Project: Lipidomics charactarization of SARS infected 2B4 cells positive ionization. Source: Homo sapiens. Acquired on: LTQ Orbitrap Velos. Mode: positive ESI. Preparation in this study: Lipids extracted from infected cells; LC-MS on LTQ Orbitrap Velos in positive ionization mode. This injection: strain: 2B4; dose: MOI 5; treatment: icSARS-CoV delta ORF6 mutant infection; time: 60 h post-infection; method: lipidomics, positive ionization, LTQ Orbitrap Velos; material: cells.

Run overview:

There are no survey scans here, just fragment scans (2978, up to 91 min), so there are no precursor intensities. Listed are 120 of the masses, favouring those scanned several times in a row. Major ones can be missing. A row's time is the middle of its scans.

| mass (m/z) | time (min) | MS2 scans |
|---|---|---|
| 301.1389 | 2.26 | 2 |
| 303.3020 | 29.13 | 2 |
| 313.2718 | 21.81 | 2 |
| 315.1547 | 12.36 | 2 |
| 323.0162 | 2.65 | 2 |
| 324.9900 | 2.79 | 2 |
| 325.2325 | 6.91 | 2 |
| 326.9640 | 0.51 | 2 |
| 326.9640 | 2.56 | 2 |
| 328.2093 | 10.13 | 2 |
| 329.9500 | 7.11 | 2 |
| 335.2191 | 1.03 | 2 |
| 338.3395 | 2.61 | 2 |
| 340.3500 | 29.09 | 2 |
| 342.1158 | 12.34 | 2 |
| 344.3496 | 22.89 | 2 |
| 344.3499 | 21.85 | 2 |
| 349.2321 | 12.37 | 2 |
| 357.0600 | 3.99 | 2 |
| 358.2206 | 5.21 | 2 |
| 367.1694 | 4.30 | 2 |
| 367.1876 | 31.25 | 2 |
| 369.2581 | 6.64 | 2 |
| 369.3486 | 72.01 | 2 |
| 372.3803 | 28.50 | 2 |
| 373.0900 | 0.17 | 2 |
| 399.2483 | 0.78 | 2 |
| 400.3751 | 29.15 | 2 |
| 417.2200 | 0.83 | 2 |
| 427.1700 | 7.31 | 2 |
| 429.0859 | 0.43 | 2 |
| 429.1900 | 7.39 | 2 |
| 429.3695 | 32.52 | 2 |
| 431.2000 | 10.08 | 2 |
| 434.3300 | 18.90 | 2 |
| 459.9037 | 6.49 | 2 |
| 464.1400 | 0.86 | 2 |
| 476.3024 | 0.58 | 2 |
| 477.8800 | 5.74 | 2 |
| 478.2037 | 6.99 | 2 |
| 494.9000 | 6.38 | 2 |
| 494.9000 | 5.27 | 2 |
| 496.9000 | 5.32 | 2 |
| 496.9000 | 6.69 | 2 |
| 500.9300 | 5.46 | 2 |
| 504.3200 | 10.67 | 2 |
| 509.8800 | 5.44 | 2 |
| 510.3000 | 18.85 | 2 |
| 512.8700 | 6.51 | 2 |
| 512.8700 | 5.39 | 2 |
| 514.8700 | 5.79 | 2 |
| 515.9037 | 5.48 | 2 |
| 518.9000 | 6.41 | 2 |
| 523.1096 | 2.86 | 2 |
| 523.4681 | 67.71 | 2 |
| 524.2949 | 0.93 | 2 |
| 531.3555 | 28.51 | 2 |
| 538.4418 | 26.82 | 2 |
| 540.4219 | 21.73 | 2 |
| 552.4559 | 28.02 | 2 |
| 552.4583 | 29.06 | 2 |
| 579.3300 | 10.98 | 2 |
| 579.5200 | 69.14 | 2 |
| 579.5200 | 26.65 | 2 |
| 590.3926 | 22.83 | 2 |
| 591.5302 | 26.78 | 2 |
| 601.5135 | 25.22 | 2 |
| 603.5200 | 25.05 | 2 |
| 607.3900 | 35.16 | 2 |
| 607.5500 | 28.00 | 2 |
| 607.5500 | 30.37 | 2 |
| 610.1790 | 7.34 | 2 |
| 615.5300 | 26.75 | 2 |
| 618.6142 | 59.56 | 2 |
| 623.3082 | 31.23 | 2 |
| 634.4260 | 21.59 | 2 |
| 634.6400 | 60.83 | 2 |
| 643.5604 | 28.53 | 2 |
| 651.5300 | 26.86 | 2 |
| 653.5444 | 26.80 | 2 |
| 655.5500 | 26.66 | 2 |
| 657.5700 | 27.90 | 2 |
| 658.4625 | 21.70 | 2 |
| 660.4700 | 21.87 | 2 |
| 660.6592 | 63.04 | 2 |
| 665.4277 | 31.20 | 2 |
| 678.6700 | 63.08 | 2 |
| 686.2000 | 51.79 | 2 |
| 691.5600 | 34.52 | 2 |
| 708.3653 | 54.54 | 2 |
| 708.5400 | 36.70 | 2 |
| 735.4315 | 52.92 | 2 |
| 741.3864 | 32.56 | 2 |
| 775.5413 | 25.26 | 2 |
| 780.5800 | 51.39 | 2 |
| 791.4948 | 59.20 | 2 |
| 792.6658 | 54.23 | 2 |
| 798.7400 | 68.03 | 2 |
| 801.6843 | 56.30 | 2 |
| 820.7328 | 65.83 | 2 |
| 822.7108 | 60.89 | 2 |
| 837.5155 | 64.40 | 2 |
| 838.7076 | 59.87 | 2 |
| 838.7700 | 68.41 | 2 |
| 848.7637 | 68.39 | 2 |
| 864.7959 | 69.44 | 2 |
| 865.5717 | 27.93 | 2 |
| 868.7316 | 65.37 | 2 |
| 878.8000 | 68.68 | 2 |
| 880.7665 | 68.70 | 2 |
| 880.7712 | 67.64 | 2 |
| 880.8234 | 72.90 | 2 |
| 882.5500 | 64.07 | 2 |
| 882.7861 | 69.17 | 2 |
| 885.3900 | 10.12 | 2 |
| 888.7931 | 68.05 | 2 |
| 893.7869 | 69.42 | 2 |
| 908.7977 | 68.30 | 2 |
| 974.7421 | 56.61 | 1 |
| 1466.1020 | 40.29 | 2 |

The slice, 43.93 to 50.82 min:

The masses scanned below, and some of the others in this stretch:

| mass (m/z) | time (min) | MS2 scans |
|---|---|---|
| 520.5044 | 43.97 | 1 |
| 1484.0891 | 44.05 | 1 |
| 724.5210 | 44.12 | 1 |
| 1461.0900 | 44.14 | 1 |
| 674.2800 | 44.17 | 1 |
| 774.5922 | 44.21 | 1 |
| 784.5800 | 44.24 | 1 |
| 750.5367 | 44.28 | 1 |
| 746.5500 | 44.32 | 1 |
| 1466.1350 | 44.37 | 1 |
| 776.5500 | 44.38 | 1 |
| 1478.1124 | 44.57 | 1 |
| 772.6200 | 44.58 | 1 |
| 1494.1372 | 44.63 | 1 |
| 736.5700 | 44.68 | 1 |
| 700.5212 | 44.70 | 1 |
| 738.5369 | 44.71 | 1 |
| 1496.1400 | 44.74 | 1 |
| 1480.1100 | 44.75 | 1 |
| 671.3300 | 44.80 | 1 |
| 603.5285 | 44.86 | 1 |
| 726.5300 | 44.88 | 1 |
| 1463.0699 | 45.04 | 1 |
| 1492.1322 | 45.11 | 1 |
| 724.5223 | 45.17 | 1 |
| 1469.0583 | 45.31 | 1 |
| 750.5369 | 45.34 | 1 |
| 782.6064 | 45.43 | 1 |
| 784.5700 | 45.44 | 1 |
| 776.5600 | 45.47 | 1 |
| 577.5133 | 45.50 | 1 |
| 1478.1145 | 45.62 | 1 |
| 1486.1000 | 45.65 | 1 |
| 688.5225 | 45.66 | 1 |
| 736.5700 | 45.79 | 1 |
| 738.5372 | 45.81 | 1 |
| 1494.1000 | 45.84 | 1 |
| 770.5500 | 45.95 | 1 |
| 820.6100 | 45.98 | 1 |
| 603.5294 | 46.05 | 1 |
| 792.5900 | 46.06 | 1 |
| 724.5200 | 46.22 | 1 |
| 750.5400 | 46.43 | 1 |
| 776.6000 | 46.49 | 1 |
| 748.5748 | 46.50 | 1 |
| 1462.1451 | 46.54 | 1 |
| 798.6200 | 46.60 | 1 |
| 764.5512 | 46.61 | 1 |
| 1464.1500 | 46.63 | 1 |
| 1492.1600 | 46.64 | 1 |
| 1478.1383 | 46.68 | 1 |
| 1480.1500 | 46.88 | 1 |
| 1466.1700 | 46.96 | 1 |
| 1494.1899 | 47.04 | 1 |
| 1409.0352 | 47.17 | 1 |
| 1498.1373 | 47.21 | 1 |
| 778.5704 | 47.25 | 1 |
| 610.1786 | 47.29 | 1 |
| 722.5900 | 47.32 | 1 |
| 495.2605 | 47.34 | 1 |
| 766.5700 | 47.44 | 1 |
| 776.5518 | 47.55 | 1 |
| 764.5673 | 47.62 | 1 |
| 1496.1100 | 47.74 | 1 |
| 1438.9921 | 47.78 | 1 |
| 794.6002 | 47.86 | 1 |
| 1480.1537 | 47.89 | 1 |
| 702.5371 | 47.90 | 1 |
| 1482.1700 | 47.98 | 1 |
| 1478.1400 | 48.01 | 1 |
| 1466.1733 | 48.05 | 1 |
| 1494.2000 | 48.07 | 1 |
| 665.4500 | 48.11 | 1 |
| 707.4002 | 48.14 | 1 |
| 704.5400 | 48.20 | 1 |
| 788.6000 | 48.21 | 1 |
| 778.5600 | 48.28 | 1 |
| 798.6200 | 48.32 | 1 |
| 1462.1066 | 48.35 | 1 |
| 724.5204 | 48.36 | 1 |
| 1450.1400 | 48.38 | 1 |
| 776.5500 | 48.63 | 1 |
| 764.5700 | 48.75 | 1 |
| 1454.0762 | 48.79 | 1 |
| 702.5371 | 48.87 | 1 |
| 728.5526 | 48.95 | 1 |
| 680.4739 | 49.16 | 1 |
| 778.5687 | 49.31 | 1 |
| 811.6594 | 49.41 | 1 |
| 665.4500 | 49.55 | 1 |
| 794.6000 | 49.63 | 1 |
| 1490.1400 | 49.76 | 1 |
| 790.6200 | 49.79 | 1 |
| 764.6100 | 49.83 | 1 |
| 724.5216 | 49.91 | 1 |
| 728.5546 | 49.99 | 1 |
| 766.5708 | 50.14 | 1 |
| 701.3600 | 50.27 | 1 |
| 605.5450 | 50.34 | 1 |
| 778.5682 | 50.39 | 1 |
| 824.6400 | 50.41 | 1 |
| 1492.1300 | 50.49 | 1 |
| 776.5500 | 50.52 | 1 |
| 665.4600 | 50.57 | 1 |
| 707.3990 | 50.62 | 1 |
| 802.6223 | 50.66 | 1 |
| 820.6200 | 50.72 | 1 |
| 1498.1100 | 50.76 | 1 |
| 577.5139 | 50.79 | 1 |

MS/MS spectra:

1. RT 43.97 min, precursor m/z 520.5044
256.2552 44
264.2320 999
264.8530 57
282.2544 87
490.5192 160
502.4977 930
Composition C34H66NO2+; not identified further. A better scan would help confirm this.

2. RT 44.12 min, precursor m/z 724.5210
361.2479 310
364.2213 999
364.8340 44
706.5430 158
Composition C41H75NO7P+; not identified further. A better scan would help confirm this. (p = 0.93).
Peak formulas, by exact mass:
- m/z 364.2213 C17H35NO5P+
- m/z 361.2479 C19H38O4P+

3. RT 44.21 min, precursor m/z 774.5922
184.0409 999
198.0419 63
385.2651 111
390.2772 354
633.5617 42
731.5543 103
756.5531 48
Tentative composition C43H85NO8P+. A better scan would help confirm this.

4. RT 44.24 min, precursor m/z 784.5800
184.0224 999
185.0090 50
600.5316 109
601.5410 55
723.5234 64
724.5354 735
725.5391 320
Tentatively the lipid PC 36:3 (C44H82NO8P, [M+H]+). (p = 0.55).
Peak formulas, by exact mass:
- m/z 724.5354 C42H77O7P+•
- m/z 600.5316 C39H70NO3+ loss of C5H13O5P
- m/z 184.0224 C7H6NO5+

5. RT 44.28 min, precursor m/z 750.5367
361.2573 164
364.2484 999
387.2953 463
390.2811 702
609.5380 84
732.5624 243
Tentative composition C43H77NO7P+.

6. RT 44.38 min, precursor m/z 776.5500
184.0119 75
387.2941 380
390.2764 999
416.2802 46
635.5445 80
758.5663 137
Tentative composition C45H79NO7P+. A better scan would help confirm this. (p = 0.84).
Peak formulas, by exact mass:
- m/z 390.2764 C27H36NO+

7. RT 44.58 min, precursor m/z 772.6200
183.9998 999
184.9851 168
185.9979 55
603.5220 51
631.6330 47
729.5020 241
Tentative composition C44H87NO7P+. (p = 0.61).
Peak formulas, by exact mass:
- m/z 631.6330 C43H83O2+ loss of CH4NO5P
- m/z 184.9851 C6H4NO4P+•
- m/z 183.9998 C3H7NO6P+

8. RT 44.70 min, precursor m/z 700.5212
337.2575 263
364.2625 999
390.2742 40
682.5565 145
Tentative composition C39H75NO7P+. (p = 0.74). Class: Glycerophospholipids.
Peak formulas, by exact mass:
- m/z 390.2742 C20H41NO4P+
- m/z 364.2625 C25H34NO+

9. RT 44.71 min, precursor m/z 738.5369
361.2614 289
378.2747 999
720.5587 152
Composition C42H77NO7P+; not identified further. (p = 0.90) Class: Glycerophospholipids.

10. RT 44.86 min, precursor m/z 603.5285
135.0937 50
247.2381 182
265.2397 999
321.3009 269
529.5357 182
Composition C39H71O4+; not identified further. A better scan would help confirm this. Some main peaks are unassigned, so the spectrum may be mixed.

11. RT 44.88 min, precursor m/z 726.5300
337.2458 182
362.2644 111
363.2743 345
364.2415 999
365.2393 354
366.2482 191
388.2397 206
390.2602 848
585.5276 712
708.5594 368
Tentative composition C41H75NO7P+. What was isolated is the M+2 isotope of that ion.

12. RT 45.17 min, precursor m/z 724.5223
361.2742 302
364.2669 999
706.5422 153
Tentative composition C41H75NO7P+.

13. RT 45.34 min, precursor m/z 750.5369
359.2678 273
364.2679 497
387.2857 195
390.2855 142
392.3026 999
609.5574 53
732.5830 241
Tentative composition C43H77NO7P+. (p = 0.54).
Peak formulas, by exact mass:
- m/z 609.5574 C42H73O2+ loss of CH4NO5P
- m/z 387.2857 C25H39O3+
- m/z 359.2678 C20H40O3P+

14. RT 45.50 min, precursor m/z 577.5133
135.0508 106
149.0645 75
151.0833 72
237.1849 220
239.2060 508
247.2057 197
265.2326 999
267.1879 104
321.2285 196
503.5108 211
Tentative composition C37H69O4+. A better scan would help confirm this.

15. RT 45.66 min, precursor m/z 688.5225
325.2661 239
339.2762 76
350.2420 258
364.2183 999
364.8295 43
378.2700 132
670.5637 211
Tentative composition C38H75NO7P+. A better scan would help confirm this.

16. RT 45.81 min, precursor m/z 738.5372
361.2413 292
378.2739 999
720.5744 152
Composition C42H77NO7P+; not identified further. A better scan would help confirm this. (p = 0.90).
Peak formulas, by exact mass:
- m/z 378.2739 C19H41NO4P+

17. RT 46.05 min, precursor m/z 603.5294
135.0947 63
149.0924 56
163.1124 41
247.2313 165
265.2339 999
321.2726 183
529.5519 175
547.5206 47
Composition C39H71O4+; not identified further. A better scan would help confirm this. Some main peaks are unassigned, so the spectrum may be mixed.

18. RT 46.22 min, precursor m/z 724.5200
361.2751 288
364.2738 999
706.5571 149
Tentative composition C41H75NO7P+. (p = 0.83). Class: Glycerophospholipids.
Peak formulas, by exact mass:
- m/z 361.2751 C26H35N+•

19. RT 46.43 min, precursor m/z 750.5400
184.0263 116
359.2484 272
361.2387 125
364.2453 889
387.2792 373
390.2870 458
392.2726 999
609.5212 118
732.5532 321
Tentative composition C43H77NO7P+. (p = 0.78). Class: Glycerophospholipids.
Peak formulas, by exact mass:
- m/z 609.5212 C41H69O3+ loss of C2H8NO4P
- m/z 364.2453 C21H34NO4+
- m/z 361.2387 C25H31NO+•
- m/z 184.0263 C8H9O3P+•

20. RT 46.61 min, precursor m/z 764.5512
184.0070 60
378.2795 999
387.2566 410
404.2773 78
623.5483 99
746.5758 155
Tentative composition C44H79NO7P+. A better scan would help confirm this.

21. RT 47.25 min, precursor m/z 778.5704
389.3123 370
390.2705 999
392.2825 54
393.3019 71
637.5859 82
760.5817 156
Composition C45H81NO7P+; not identified further. A better scan would help confirm this.

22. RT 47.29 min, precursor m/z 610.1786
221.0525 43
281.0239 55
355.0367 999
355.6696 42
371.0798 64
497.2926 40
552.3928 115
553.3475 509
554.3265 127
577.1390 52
Likely siloxane background ion. A better scan would help confirm this. (p = 0.93)

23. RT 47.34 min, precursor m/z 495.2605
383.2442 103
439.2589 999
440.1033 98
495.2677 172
Tentative composition C30H40O4P+. A better scan would help confirm this. Some main peaks are unassigned, so the spectrum may be mixed.

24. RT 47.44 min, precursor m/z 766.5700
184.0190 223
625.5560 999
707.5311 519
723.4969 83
Tentative composition C44H81NO7P+. A better scan would help confirm this.

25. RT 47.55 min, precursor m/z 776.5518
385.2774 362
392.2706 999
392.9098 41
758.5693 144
Composition C45H79NO7P+; not identified further. A better scan would help confirm this.

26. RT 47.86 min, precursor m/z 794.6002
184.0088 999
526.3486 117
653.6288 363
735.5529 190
Tentative composition C46H85NO7P+. A better scan would help confirm this.

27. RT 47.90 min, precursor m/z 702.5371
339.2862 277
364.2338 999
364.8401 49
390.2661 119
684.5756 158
Tentative composition C39H77NO7P+. (p = 0.72). Class: Glycerophospholipids. A better scan would help confirm this.
Peak formulas, by exact mass:
- m/z 339.2862 C21H39O3+

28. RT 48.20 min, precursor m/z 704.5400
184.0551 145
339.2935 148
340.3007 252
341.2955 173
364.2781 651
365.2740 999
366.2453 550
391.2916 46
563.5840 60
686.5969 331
Tentative composition C42H74NO7+. A better scan would help confirm this. (p = 0.74).
Peak formulas, by exact mass:
- m/z 366.2453 C17H36NO7+

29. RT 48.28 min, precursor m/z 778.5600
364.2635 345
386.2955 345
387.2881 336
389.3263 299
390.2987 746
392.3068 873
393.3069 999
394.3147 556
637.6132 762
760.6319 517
Tentative composition C45H79NO7P+. What was isolated is the M+2 isotope of that ion.

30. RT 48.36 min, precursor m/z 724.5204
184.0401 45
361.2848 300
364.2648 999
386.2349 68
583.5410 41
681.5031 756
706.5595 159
Tentative composition C41H75NO7P+.

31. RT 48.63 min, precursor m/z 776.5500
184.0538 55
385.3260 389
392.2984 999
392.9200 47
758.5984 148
Tentative composition C45H79NO7P+. A better scan would help confirm this.

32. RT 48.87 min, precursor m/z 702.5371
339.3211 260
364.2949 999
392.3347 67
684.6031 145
Composition C39H77NO7P+; not identified further. (p = 0.97). Class: Glycerophospholipids. A better scan would help confirm this.
Peak formulas, by exact mass:
- m/z 364.2949 C19H43NO3P+

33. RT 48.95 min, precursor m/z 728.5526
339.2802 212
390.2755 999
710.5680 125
Likely formula C41H78NO7P ([M+H]+, ion C41H79NO7P+). (p = 0.80) Class: Glycerophospholipids. A better scan would help confirm this.

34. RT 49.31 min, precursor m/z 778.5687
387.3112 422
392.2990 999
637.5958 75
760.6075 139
Composition C45H81NO7P+; not identified further. A better scan would help confirm this.

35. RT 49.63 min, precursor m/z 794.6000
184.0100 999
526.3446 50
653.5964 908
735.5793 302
Tentative composition C46H85NO7P+. A better scan would help confirm this. Some main peaks are unassigned, so the spectrum may be mixed.

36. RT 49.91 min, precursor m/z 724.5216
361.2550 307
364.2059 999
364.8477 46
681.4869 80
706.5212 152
Tentative composition C41H75NO7P+. A better scan would help confirm this.

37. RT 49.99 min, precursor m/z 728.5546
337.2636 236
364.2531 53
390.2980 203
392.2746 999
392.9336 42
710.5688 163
Tentative composition C41H79NO7P+.

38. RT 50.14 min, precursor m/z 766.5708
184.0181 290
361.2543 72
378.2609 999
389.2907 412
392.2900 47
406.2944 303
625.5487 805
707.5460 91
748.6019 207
Composition C44H81NO7P+; not identified further. A better scan would help confirm this. (p = 0.91).
Peak formulas, by exact mass:
- m/z 625.5487 C42H73O3+ loss of C2H8NO4P
- m/z 392.2900 C20H43NO4P+
- m/z 389.2907 C24H39NO3+•
- m/z 378.2609 C22H36NO4+

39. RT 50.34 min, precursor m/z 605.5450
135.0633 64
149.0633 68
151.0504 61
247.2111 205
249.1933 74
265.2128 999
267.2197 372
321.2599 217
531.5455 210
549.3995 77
Tentative composition C39H73O4+. A better scan would help confirm this.

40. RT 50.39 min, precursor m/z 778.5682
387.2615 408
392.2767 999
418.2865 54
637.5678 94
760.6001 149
Tentative composition C45H81NO7P+. A better scan would help confirm this. (p = 0.78).
Peak formulas, by exact mass:
- m/z 392.2767 C23H38NO4+
- m/z 387.2615 C21H40O4P+

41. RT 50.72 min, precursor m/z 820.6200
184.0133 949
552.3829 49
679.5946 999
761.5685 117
Tentative composition C48H87NO7P+. A better scan would help confirm this. (p = 0.73).
Peak formulas, by exact mass:
- m/z 761.5685 C45H80NO6P+•

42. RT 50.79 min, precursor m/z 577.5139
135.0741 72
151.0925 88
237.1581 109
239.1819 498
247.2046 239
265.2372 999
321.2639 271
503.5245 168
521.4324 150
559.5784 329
Composition C37H69O4+; not identified further. A better scan would help confirm this.

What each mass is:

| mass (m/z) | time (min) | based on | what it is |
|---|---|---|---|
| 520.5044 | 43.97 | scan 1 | probably C34H66NO2+ |
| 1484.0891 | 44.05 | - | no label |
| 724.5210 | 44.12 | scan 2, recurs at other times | probably C41H75NO7P+ (perhaps background, or a peak's tail) |
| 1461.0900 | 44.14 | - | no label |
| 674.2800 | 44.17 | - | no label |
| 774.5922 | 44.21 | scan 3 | tentatively C43H85NO8P+ |
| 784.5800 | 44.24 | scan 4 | tentatively PC 36:3, C44H82NO8P [M+H]+ |
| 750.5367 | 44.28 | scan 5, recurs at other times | tentatively C43H77NO7P+ (perhaps background, or a peak's tail) |
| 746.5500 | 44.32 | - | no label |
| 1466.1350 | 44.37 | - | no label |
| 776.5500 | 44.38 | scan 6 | tentatively C45H79NO7P+ |
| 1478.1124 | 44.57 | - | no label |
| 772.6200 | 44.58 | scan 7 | tentatively C44H87NO7P+ |
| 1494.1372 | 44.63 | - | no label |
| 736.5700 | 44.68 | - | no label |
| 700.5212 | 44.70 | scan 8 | tentatively C39H75NO7P+ |
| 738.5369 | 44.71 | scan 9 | C42H77NO7P+ |
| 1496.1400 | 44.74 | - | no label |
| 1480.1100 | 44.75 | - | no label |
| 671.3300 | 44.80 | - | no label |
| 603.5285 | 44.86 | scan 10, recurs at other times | probably C39H71O4+ (the spectrum may be mixed) (perhaps background, or a peak's tail) |
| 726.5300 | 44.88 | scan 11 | perhaps an isotope peak of C41H75NO7P+ |
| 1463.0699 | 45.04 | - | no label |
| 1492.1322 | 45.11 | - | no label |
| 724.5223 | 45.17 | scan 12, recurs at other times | tentatively C41H75NO7P+ (perhaps background, or a peak's tail) |
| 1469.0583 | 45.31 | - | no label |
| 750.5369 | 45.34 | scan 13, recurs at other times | tentatively C43H77NO7P+ (perhaps background, or a peak's tail) |
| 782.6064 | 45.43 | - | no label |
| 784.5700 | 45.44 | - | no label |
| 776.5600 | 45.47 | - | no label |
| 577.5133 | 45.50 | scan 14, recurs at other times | tentatively C37H69O4+ (perhaps background, or a peak's tail) |
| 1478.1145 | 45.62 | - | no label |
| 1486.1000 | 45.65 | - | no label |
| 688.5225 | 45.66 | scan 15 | tentatively C38H75NO7P+ |
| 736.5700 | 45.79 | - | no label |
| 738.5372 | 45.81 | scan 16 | probably C42H77NO7P+ |
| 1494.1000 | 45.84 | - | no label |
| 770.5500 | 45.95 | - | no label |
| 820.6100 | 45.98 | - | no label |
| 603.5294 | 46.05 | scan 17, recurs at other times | probably C39H71O4+ (the spectrum may be mixed) (perhaps background, or a peak's tail) |
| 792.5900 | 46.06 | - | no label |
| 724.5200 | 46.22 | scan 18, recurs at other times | tentatively C41H75NO7P+ (perhaps background, or a peak's tail) |
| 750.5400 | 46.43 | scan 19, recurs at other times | tentatively C43H77NO7P+ (perhaps background, or a peak's tail) |
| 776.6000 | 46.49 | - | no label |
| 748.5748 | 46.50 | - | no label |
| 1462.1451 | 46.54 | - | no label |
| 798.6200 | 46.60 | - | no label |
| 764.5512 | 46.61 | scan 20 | tentatively C44H79NO7P+ |
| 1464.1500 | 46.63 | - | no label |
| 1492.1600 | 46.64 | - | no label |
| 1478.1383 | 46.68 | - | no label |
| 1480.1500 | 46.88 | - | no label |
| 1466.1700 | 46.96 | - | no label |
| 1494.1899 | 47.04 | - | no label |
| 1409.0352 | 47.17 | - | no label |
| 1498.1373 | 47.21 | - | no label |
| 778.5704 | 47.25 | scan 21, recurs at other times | probably C45H81NO7P+ (perhaps background, or a peak's tail) |
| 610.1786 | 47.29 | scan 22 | probably a siloxane background ion |
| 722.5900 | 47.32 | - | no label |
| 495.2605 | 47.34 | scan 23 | tentatively C30H40O4P+ (the spectrum may be mixed) |
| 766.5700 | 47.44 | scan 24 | tentatively C44H81NO7P+ |
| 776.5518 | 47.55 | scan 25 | probably C45H79NO7P+ |
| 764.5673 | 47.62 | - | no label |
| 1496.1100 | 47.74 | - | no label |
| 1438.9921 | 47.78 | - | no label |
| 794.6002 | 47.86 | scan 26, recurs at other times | tentatively C46H85NO7P+ (perhaps background, or a peak's tail) |
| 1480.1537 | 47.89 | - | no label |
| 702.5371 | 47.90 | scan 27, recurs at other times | tentatively C39H77NO7P+ (perhaps background, or a peak's tail) |
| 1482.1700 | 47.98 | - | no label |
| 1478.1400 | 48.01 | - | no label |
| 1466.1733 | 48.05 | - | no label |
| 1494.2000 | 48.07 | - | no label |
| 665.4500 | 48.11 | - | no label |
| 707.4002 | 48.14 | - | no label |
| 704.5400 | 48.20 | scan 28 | tentatively C42H74NO7+ |
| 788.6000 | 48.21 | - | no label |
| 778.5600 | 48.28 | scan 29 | perhaps an isotope peak of C45H79NO7P+ |
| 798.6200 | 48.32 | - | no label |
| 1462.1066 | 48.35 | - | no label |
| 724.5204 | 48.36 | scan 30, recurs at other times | tentatively C41H75NO7P+ (perhaps background, or a peak's tail) |
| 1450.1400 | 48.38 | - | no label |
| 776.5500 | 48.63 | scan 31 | tentatively C45H79NO7P+ |
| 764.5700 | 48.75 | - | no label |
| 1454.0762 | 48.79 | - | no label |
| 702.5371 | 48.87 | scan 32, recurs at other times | probably C39H77NO7P+ (perhaps background, or a peak's tail) |
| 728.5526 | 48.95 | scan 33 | probably C41H78NO7P [M+H]+ |
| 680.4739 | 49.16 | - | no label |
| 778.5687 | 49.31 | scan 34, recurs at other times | probably C45H81NO7P+ (perhaps background, or a peak's tail) |
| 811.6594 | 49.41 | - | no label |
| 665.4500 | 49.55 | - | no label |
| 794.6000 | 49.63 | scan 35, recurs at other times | tentatively C46H85NO7P+ (the spectrum may be mixed) (perhaps background, or a peak's tail) |
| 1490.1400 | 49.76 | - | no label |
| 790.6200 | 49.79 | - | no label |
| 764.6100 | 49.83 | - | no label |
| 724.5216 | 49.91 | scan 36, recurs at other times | tentatively C41H75NO7P+ (perhaps background, or a peak's tail) |
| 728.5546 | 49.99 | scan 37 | tentatively C41H79NO7P+ |
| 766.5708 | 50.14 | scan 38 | probably C44H81NO7P+ |
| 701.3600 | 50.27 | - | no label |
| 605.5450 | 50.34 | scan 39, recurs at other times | tentatively C39H73O4+ (perhaps background, or a peak's tail) |
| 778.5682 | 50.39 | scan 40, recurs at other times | tentatively C45H81NO7P+ (perhaps background, or a peak's tail) |
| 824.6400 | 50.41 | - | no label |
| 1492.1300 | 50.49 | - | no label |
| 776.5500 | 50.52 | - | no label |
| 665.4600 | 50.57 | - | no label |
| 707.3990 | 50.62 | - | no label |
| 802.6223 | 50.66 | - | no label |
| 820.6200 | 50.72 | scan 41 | tentatively C48H87NO7P+ |
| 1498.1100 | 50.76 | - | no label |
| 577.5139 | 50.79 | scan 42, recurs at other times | probably C37H69O4+ (perhaps background, or a peak's tail) |